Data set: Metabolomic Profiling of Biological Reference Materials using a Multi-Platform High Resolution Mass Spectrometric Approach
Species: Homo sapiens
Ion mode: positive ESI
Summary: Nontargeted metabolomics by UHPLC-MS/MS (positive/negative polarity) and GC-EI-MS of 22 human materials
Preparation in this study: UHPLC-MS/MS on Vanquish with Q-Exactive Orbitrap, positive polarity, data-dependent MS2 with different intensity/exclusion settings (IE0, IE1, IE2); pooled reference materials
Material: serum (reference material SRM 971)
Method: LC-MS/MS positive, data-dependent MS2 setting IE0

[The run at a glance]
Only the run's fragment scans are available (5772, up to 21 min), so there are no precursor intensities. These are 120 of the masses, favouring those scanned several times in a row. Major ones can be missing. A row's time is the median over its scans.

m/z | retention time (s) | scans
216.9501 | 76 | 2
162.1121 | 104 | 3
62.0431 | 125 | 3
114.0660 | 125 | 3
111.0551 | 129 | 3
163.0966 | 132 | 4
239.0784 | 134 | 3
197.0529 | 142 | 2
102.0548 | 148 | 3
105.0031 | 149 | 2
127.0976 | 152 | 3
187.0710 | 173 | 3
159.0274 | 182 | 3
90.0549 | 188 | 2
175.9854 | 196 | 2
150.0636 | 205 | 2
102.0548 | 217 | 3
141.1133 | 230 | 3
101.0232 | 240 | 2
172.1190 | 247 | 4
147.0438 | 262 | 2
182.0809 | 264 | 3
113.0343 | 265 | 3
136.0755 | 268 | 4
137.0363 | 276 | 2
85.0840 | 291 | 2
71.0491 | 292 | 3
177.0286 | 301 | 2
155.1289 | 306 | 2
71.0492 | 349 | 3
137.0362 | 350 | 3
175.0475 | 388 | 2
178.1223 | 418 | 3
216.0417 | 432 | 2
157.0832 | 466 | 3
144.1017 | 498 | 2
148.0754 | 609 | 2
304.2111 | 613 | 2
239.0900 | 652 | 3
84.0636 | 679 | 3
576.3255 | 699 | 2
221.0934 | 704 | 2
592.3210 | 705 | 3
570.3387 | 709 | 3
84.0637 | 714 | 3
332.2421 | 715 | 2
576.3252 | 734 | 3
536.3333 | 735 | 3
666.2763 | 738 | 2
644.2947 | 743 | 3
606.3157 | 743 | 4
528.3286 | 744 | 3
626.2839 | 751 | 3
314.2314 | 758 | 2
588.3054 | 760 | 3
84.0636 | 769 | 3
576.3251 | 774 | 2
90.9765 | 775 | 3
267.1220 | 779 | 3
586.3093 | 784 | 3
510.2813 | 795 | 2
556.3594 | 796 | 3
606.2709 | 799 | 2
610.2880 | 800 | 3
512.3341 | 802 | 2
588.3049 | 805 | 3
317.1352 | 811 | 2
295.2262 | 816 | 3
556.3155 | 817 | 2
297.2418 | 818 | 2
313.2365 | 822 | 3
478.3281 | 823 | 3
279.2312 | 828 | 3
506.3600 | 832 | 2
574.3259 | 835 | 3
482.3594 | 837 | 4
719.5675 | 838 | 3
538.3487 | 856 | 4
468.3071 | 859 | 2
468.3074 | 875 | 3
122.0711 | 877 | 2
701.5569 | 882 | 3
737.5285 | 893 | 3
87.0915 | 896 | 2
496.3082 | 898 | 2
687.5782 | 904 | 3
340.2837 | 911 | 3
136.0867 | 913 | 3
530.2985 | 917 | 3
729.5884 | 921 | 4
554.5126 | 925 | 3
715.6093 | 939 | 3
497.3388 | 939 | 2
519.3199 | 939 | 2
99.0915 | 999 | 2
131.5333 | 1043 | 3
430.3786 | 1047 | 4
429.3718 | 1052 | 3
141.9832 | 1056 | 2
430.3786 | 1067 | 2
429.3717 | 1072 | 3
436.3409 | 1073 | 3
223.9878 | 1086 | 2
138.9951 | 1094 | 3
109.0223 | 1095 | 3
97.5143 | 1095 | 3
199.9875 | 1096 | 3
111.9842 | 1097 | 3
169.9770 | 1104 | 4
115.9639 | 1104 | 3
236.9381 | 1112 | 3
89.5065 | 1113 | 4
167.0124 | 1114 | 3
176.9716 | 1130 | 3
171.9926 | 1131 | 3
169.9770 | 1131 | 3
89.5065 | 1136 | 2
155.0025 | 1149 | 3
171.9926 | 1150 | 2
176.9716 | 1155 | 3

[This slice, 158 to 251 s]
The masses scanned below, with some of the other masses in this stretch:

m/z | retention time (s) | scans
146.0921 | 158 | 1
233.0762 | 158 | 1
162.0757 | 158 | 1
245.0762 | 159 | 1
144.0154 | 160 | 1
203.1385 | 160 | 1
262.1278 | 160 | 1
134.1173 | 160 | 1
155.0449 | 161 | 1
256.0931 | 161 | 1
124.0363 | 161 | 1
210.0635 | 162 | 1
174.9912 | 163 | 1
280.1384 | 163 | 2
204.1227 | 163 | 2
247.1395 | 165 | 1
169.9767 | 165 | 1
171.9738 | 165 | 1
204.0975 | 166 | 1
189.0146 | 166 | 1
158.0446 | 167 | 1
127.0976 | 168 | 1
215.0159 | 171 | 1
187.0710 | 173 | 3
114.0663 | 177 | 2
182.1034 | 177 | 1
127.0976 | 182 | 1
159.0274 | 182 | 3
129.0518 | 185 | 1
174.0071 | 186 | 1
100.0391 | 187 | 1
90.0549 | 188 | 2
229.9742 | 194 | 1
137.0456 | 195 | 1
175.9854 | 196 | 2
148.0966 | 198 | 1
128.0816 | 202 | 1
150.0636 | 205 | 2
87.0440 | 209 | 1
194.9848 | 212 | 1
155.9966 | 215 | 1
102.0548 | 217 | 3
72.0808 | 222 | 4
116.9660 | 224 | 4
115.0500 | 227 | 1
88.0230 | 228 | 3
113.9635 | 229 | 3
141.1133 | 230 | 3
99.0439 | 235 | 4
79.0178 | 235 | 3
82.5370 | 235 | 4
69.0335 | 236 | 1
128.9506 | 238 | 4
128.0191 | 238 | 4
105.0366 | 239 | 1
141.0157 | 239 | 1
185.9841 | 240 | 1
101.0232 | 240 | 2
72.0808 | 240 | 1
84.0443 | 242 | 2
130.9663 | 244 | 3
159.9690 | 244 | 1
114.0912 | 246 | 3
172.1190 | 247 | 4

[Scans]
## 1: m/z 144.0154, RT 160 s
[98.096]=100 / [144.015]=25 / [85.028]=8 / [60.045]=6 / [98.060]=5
No confident formula. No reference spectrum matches.

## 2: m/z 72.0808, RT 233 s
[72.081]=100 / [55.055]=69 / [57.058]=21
The ion is C4H10N+. (p = 1.00).
Assigned peaks:
- 72.081 = C4H10N+ (precursor)
- 55.055 = C4H7+

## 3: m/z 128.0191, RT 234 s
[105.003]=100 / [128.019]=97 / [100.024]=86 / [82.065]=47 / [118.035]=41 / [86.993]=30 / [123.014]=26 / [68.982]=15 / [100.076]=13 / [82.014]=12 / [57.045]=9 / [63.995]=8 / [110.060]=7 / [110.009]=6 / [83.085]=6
Reads as magnesium adduct ion (MgC3H6NO3+). (p = 0.67)

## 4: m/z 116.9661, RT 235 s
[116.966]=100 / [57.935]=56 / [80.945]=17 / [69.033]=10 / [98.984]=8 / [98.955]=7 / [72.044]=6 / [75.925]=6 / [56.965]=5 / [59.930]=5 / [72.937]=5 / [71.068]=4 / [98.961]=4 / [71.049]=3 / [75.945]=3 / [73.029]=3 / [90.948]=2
Reads as inorganic or metal-containing ion. (p = 0.80)

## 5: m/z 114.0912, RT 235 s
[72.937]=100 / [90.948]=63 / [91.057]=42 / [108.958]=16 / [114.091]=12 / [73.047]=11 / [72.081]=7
The ion is C6H12NO+. Another ion of the same compound would help confirm this. Some main peaks are unassigned, so the spectrum may be mixed.

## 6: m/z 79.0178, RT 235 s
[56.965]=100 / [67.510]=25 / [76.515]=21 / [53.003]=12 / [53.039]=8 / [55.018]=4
The ion is C5H3O+. Another ion of the same compound would help confirm this. Some main peaks are unassigned, so the spectrum may be mixed.

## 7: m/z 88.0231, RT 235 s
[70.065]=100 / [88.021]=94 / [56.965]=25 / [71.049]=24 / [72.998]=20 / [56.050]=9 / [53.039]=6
Fragments with one fitting formula: 56.050 C3H6N+. No confident formula. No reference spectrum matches.

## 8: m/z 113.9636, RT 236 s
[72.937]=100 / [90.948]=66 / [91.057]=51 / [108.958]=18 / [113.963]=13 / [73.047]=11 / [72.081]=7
Reads as iron adduct ion (FeC2H4NO+). (p = 0.97)

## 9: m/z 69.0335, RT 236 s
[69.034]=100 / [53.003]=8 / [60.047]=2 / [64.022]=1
Ion formula probably C4H5O+. A better scan would help confirm this. (p = 0.80).
Chance of each structure for C4H6O2 [M+H-H2O]+:
- Crotonic acid, CC=CC(=O)O 0.09
- Methacrylic acid, C=C(C)C(=O)O 0.05
- other 0.86
Assigned peaks:
- 69.034 = C4H5O+ (precursor)
- 53.003 = C3HO+

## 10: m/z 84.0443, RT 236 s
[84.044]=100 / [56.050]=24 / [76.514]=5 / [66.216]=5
C4H6NO+; most likely C4H5NO as [M+H]+. No structure assigned. A better scan would help confirm this. (p = 0.84).
Assigned peaks:
- 84.044 = C4H6NO+ (precursor)
- 56.050 = C3H6N+

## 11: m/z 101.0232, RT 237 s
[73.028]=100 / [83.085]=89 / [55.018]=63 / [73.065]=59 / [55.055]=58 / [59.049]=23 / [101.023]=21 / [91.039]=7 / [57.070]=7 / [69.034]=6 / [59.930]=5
Ion formula probably C4H5O3+. Some main peaks are unassigned, so the spectrum may be mixed.

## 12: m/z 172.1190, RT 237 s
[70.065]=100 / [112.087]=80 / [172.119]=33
C6H14N5O+; most likely C6H13N5O as [M+H]+. No structure assigned. (p = 0.87).
Assigned peaks:
- 172.119 = C6H14N5O+ (precursor)
- 112.087 = C5H10N3+
- 70.065 = C4H8N+

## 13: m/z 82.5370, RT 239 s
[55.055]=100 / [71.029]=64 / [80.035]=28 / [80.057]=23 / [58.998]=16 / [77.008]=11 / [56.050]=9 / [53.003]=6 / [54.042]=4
No confident formula. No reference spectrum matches.

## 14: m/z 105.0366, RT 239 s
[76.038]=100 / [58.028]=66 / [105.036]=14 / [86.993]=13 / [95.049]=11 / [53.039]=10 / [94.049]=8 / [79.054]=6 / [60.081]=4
The ion is C4H9OS+. A better scan would help confirm this. Some main peaks are unassigned, so the spectrum may be mixed.

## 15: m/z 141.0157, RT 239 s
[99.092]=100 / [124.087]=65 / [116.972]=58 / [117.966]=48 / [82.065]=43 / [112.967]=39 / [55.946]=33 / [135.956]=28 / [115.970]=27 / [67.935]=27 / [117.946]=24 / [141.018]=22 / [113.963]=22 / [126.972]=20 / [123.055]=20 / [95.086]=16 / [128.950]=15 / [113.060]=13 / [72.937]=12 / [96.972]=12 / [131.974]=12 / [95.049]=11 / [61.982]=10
Reads as inorganic or metal-containing ion. A better scan would help confirm this. (p = 0.78)

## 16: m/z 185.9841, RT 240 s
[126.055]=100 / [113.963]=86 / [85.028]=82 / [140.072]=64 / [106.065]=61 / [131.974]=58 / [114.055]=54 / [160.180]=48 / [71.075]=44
Reads as iron adduct ion (FeC5H8NO3+). A better scan would help confirm this. (p = 0.89)

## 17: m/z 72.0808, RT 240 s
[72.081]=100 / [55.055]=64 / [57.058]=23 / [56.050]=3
C4H10N+; most likely C4H9N as [M+H]+. No structure assigned. (p = 0.86).
Assigned peaks:
- 72.081 = C4H10N+ (precursor)
- 56.050 = C3H6N+
- 55.055 = C4H7+

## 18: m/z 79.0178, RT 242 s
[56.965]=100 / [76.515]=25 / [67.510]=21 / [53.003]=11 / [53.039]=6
The ion is C5H3O+. Another ion of the same compound would help confirm this. Some main peaks are unassigned, so the spectrum may be mixed.

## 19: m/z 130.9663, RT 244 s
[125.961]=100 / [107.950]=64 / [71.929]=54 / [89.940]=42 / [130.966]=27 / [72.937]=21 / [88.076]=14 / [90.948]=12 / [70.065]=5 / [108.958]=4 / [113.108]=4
Reads as inorganic or metal-containing ion. (p = 0.80)

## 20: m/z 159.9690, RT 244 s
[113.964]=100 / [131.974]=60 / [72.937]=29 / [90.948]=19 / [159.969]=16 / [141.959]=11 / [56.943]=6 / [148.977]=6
Reads as inorganic or metal-containing ion. (p = 0.80)

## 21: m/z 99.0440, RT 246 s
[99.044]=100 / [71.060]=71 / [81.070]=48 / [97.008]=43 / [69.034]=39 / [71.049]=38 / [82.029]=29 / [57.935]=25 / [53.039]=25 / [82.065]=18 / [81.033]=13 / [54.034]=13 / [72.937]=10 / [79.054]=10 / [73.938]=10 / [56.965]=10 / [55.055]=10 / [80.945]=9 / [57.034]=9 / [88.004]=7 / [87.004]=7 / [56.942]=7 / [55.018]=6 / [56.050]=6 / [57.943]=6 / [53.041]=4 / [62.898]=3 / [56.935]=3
The ion is C5H7O2+.

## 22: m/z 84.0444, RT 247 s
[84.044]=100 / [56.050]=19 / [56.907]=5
C4H6NO+; most likely C4H5NO as [M+H]+. No structure assigned. A better scan would help confirm this. (p = 0.75).
Assigned peaks:
- 84.044 = C4H6NO+ (precursor)
- 56.050 = C3H6N+

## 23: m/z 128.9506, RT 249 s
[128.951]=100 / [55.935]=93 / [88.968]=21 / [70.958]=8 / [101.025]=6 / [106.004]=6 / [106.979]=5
Reads as inorganic or metal-containing ion. (p = 0.80)

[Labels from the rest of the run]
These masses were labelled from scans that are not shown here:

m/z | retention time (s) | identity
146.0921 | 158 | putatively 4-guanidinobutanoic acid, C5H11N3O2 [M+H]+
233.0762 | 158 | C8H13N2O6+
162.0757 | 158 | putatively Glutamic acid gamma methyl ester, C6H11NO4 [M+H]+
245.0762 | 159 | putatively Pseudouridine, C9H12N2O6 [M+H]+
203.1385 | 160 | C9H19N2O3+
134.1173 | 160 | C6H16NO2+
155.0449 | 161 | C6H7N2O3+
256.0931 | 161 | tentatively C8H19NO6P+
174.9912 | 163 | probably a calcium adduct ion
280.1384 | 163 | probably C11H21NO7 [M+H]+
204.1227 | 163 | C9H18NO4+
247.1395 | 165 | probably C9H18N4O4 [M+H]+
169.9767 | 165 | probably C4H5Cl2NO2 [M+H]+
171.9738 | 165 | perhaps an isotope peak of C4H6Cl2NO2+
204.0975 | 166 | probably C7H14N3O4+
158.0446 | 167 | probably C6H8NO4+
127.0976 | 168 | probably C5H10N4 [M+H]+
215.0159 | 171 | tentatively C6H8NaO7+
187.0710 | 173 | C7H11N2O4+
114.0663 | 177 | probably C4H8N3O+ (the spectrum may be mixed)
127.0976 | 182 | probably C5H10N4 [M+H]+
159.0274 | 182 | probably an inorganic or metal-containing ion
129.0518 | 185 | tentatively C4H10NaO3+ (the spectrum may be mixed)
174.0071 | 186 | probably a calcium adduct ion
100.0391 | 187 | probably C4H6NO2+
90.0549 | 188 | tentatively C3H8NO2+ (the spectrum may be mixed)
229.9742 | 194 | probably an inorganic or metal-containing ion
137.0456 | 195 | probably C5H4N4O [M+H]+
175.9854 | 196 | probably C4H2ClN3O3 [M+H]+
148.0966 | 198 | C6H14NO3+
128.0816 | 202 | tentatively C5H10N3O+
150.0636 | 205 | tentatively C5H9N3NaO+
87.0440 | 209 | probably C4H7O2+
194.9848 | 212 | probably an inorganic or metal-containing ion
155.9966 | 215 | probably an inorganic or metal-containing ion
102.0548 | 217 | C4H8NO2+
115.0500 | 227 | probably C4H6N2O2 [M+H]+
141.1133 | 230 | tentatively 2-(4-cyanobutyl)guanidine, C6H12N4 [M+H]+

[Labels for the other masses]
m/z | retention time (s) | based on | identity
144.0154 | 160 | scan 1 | unknown
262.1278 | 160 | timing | probably [M+H-H2O]+ of the molecule that gives 280.1384 (C11H21NO7)
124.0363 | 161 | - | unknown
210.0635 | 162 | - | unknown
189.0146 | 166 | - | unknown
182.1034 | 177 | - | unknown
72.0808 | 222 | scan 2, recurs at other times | C4H10N+ (perhaps background, or a peak's tail)
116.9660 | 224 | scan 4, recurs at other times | probably an inorganic or metal-containing ion (perhaps background, or a peak's tail)
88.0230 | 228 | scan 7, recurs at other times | unknown (perhaps background, or a peak's tail)
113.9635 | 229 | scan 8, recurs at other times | probably an iron adduct ion (perhaps background, or a peak's tail)
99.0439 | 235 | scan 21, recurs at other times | probably C5H7O2+ (perhaps background, or a peak's tail)
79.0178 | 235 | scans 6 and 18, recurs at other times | probably C5H3O+ (the spectrum may be mixed) (perhaps background, or a peak's tail)
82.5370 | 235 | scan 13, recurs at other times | unknown (perhaps background, or a peak's tail)
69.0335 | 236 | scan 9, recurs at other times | tentatively C4H5O+ (perhaps background, or a peak's tail)
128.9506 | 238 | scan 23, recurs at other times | probably an inorganic or metal-containing ion (perhaps background, or a peak's tail)
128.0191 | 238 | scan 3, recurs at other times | probably a magnesium adduct ion (perhaps background, or a peak's tail)
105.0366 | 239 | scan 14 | probably C4H9OS+ (the spectrum may be mixed)
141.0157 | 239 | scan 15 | probably an inorganic or metal-containing ion
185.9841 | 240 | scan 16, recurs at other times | probably an iron adduct ion (perhaps background, or a peak's tail)
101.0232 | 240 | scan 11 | tentatively C4H5O3+ (the spectrum may be mixed)
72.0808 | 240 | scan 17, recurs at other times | probably C4H9N [M+H]+ (perhaps background, or a peak's tail)
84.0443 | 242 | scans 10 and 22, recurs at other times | probably C4H5NO [M+H]+ (perhaps background, or a peak's tail)
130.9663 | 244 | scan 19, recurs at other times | probably an inorganic or metal-containing ion (perhaps background, or a peak's tail)
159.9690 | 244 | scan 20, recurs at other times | probably an inorganic or metal-containing ion (perhaps background, or a peak's tail)
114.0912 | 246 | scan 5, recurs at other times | probably C6H12NO+ (the spectrum may be mixed) (perhaps background, or a peak's tail)
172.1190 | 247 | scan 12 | probably C6H13N5O [M+H]+

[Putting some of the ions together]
- At 163 s, 2 masses probably come from one molecule, C11H21NO7: 280.1384 [M+H]+ and 262.1278 [M+H-H2O]+.